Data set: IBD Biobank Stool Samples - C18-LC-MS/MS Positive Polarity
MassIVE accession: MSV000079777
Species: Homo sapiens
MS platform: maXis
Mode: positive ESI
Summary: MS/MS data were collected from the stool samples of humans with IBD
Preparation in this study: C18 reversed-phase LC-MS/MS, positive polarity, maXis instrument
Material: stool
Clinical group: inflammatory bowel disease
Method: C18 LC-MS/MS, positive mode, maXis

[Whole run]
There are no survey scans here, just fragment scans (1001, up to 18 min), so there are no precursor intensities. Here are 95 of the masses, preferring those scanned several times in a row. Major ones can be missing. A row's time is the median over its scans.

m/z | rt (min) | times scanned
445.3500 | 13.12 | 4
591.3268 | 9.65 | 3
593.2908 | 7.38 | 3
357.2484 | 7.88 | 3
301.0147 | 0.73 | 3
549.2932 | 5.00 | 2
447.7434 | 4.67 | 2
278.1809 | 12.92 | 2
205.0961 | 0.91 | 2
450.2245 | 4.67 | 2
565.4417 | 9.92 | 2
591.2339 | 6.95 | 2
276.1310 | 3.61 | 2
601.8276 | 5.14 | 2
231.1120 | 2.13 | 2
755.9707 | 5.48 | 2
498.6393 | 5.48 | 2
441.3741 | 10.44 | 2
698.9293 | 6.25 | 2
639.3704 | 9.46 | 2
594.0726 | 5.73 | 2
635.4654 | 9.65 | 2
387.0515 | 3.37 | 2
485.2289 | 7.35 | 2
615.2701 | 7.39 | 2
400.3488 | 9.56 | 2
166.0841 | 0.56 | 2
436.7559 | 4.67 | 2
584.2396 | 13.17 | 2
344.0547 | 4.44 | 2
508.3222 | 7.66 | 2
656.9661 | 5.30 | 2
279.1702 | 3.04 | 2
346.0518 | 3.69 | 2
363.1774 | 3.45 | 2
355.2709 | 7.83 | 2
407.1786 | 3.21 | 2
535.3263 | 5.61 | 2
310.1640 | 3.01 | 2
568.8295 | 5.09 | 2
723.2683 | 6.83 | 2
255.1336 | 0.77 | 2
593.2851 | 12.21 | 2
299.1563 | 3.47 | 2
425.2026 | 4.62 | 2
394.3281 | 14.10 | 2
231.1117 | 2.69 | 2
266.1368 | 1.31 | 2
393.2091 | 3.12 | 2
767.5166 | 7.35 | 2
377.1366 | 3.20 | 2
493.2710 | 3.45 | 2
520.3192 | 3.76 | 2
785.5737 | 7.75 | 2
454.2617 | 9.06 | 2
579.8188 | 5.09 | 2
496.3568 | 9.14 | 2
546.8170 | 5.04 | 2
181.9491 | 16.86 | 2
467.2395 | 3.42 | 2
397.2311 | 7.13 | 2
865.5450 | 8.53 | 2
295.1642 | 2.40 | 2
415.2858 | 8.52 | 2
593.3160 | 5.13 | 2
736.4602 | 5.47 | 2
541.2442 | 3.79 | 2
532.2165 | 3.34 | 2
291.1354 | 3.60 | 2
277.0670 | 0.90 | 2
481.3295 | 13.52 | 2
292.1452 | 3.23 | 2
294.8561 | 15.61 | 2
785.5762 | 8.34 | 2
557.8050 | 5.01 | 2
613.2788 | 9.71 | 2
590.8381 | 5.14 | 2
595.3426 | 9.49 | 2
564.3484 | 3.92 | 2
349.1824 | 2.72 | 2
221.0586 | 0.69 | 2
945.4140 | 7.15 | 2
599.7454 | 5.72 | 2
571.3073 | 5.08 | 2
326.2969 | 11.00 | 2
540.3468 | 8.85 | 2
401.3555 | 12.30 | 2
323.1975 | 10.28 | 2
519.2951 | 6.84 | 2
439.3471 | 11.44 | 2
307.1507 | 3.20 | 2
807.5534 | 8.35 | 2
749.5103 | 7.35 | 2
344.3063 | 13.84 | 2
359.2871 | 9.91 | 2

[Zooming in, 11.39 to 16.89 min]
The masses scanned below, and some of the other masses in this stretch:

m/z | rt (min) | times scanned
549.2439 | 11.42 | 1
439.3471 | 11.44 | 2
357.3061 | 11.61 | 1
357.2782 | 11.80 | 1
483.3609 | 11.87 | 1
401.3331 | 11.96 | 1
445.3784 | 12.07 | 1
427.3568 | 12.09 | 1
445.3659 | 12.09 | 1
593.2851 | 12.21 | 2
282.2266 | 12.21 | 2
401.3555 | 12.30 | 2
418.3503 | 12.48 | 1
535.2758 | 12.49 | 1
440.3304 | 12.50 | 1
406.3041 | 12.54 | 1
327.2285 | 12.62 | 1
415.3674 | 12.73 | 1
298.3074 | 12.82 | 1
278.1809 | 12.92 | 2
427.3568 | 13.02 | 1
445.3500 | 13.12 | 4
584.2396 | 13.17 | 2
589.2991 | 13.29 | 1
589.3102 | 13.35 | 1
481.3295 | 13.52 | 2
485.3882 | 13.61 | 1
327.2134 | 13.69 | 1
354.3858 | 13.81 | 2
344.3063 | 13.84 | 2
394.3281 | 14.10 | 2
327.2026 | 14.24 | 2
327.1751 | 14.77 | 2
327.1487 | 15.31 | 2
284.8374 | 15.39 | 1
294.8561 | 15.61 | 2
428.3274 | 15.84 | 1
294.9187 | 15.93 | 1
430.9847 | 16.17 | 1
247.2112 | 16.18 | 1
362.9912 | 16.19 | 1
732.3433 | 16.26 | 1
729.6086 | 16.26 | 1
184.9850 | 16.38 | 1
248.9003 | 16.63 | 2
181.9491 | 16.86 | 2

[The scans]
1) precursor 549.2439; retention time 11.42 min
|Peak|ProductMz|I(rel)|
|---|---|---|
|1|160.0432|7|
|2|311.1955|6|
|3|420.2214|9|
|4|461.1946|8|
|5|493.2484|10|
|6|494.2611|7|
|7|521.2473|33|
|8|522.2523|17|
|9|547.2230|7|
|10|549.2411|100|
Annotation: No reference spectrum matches. No formula scored well. Losses from the precursor: CO to 521.2473.

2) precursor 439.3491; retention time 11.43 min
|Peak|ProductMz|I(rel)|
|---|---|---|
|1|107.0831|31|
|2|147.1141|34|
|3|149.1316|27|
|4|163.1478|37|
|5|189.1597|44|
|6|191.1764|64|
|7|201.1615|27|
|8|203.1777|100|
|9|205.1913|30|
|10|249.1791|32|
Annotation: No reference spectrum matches. No formula scored well. Small ions: 163.1478 C12H19+, 149.1316 C11H17+.

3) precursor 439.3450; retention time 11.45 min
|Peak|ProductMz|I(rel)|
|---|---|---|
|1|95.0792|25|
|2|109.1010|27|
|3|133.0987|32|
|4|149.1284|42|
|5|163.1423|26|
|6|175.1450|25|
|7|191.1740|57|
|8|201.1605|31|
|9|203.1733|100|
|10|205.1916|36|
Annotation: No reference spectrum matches. No formula scored well. Small ions: 163.1423 C7H19N2O2+, 109.1010 C8H13+.

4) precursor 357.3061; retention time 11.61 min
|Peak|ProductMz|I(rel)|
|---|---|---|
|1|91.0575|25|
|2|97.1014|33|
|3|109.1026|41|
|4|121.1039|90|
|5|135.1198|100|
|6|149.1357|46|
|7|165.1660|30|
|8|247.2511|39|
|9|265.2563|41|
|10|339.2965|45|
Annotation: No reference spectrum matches. No formula scored well. Losses from the precursor: H2O to 339.2965. Small ions: 97.1014 C7H13+.

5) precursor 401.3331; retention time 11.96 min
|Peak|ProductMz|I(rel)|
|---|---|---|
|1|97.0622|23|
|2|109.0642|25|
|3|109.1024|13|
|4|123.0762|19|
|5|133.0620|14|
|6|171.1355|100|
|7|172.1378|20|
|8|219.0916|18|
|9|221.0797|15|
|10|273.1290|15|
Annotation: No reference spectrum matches. No formula scored well.

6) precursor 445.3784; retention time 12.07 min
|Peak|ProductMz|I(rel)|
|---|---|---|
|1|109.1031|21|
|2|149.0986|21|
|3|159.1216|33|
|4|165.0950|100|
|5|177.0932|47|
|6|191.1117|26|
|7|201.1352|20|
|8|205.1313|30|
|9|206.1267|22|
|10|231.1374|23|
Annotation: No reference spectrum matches. No formula scored well.

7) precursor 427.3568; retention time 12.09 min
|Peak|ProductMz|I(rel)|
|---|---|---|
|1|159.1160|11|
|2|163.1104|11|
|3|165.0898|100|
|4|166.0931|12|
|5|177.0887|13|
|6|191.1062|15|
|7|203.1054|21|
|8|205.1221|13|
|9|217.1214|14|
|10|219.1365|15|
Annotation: Ion formula probably C29H47O2+.
Ranked candidates for C29H46O2 [M+H]+:
- 13% CC(C)=CCCC(C)CCCC(C)=CCCC1(C)CCc2c(C)c(O)c(C)c(C)c2O1 (in silico)
- 87% other
Peaks:
- 159.1160 C12H15+
- 163.1104 C11H15O+
- 165.0898 C10H13O2+
- 191.1062 C12H15O2+
- 203.1054 C13H15O2+
- 205.1221 C13H17O2+
- 217.1214 C14H17O2+
- 219.1365 C14H19O2+

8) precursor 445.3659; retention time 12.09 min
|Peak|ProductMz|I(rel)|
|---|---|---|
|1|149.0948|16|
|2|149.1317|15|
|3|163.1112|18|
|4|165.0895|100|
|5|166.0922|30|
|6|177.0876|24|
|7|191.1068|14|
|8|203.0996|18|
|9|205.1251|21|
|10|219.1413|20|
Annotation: Composition C29H49O3+; not identified further. Class: Prenol lipids.
Peaks:
- 149.0948 C10H13O+
- 149.1317 C11H17+
- 163.1112 C11H15O+
- 165.0895 C10H13O2+
- 191.1068 C12H15O2+

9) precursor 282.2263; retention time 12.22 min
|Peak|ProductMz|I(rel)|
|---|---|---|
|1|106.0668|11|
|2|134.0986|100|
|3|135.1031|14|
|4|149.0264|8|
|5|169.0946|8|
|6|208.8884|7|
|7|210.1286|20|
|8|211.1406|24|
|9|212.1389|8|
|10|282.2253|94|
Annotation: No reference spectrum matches. Formula candidates: C17H32NS+ 0.13.

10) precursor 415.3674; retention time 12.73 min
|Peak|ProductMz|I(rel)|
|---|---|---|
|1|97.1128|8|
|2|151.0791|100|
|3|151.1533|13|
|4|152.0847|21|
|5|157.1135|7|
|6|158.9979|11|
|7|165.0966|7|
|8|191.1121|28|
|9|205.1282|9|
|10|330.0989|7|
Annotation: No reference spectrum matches. No formula scored well.

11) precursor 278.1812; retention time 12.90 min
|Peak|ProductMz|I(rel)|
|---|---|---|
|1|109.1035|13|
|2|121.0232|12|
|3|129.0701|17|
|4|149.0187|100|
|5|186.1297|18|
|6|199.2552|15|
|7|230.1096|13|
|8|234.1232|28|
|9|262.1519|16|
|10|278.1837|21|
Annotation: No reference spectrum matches. No formula scored well.

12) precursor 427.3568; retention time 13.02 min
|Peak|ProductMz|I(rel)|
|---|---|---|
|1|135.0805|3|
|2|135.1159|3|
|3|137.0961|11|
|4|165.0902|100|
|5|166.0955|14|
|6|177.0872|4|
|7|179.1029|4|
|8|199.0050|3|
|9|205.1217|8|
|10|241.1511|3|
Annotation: Ion formula probably C29H47O2+. This ion alone may not settle the call.
Peaks:
- 137.0961 C9H13O+
- 165.0902 C10H13O2+
- 205.1217 C13H17O2+

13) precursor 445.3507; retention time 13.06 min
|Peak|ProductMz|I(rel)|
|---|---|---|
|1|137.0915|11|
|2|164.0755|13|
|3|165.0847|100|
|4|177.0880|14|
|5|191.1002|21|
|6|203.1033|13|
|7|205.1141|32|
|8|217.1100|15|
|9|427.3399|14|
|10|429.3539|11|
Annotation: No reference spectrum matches. No formula scored well. Losses from the precursor: H2O to 427.3399.

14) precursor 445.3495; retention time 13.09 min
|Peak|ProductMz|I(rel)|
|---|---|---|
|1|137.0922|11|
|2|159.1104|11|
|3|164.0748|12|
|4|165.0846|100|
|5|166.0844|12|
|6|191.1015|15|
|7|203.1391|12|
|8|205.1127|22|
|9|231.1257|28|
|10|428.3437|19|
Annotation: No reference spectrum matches. No formula scored well.

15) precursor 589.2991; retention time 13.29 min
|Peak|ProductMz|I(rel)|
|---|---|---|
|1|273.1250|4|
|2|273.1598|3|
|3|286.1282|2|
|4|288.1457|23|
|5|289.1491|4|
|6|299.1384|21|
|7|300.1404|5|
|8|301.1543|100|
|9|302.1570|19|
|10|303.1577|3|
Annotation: Likely formula C33H40N4O6 ([M+H]+, ion C33H41N4O6+). Class: Tetrapyrroles and derivatives.
Ranked candidates for C33H40N4O6 [M+H]+:
- 25% CCC1=C(C)C(=Cc2[nH]c(Cc3[nH]c(C=C4NC(=O)C(CC)=C4C)c(C)c3CCC(=O)O)c(CCC(=O)O)c2C)NC1=O
- 20% CCC1=C(C)C(=Cc2[nH]c(Cc3[nH]c(C=C4NC(=O)C(C)=C4CC)c(C)c3CCC(=O)O)c(CCC(=O)O)c2C)NC1=O
- 6% CCC1=C(C)C(=O)N=C1Cc1[nH]c(Cc2[nH]c(CC3=NC(=O)C(C)=C3CC)c(C)c2CCC(=O)O)c(CCC(=O)O)c1C
- 4% CCC1=C(C)C(=O)NC1=Cc1[nH]c(Cc2[nH]c(CC3=NC(=O)C(C)=C3CC)c(CCC(=O)O)c2C)c(C)c1CCC(=O)O
- 45% other
Peaks:
- 288.1457 C16H20N2O3+•
- 299.1384 C17H19N2O3+
- 301.1543 C17H21N2O3+

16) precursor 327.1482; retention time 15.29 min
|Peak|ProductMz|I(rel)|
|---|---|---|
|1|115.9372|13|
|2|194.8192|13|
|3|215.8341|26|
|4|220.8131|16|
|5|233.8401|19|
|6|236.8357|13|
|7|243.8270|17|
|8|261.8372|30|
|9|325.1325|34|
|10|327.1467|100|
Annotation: Ion formula probably C22H19N2O+. Some main peaks are unassigned, so the spectrum may be mixed.

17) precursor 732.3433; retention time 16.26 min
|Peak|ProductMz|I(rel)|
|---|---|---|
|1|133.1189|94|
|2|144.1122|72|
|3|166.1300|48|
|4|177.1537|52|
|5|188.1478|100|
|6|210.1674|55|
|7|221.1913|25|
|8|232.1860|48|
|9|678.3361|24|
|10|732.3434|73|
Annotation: Ion C37H44F2N9O5+; neutral C37H43F2N9O5, RDBE 20; structure open.
Peaks:
- 144.1122 C6H14N3O+
- 221.1913 C12H26FO2+
- 678.3361 C36H44F2N6O5+•
- 732.3434 precursor

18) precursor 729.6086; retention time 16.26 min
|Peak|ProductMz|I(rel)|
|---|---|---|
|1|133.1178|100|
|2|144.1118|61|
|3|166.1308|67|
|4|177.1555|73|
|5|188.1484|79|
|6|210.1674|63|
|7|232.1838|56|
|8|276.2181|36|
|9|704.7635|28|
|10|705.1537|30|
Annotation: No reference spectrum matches. No formula scored well. Small ions: 144.1118 C6H14N3O+.

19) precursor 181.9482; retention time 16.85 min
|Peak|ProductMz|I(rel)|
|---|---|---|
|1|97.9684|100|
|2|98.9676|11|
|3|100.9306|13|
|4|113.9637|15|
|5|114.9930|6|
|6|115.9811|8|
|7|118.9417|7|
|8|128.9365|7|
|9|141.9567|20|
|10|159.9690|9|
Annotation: Reads as inorganic or metal-containing ion.

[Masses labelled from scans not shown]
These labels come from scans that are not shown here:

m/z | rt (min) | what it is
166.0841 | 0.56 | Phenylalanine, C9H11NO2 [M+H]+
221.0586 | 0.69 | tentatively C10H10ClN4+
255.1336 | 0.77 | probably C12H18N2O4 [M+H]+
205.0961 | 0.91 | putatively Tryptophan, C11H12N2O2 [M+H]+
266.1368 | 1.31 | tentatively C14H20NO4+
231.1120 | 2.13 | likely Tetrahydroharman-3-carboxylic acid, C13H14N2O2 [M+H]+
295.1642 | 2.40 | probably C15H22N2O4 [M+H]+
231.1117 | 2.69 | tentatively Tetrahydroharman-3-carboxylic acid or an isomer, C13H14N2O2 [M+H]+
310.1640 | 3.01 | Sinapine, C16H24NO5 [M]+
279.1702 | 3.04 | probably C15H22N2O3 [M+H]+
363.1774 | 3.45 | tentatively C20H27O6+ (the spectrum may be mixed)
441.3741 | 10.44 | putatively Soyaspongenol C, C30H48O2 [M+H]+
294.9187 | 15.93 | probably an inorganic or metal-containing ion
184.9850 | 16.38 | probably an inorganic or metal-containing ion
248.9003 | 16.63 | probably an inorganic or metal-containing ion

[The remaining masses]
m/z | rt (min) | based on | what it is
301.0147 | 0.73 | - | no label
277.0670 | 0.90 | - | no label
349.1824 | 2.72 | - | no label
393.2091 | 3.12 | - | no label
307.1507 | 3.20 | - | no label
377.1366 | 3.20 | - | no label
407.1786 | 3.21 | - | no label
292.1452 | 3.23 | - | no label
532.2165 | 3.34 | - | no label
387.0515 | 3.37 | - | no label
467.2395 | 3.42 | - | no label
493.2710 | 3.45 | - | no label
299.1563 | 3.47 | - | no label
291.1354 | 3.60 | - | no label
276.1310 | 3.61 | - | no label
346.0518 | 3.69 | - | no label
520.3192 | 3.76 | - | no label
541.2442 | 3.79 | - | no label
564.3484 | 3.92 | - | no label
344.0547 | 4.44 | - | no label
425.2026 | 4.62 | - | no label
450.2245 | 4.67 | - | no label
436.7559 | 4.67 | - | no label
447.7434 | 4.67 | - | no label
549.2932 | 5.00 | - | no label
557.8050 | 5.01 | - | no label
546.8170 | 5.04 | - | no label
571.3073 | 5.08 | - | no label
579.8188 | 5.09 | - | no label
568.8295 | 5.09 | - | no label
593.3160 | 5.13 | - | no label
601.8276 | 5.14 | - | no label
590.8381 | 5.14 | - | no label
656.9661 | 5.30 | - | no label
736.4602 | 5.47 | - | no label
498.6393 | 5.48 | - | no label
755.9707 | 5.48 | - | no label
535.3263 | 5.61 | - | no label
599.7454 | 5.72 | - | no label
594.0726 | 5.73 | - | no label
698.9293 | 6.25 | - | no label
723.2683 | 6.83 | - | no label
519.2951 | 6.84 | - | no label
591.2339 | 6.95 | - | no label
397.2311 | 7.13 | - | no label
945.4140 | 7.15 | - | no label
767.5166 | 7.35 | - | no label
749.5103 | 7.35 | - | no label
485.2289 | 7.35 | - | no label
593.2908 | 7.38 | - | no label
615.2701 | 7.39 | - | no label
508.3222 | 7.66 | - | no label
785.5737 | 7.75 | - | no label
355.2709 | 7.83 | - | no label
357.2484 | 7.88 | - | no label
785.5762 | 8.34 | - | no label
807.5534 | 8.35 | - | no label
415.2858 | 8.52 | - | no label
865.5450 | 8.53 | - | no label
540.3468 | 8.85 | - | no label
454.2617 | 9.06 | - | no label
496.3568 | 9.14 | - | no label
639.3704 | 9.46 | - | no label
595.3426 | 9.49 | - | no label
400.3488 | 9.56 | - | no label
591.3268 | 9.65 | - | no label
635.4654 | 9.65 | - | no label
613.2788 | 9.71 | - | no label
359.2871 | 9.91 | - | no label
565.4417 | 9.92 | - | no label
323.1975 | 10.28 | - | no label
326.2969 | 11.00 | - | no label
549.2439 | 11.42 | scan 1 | no label
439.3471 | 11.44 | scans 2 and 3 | no label
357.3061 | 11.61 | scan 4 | no label
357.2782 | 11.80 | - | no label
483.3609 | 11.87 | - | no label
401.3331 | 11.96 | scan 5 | no label
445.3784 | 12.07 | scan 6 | no label
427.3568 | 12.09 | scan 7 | tentatively C29H47O2+
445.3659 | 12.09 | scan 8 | C29H49O3+
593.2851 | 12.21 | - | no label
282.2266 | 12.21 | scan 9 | no label
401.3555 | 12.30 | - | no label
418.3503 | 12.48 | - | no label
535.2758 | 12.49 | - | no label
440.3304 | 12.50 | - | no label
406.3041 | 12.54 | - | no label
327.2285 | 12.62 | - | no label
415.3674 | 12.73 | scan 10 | no label
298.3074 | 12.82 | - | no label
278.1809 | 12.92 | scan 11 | no label
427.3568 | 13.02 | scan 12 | tentatively C29H47O2+
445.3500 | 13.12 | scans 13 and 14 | no label
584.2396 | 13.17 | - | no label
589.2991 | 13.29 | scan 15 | probably C33H40N4O6 [M+H]+
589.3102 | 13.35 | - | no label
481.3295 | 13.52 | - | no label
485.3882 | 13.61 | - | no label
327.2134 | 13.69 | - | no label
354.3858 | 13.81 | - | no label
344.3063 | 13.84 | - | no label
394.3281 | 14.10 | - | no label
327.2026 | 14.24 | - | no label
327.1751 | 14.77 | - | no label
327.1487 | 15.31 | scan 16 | tentatively C22H19N2O+ (the spectrum may be mixed)
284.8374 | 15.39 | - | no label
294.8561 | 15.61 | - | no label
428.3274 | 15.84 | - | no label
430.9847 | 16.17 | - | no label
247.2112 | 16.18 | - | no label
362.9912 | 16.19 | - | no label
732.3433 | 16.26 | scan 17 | C37H44F2N9O5+
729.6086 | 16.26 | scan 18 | no label
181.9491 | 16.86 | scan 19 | probably an inorganic or metal-containing ion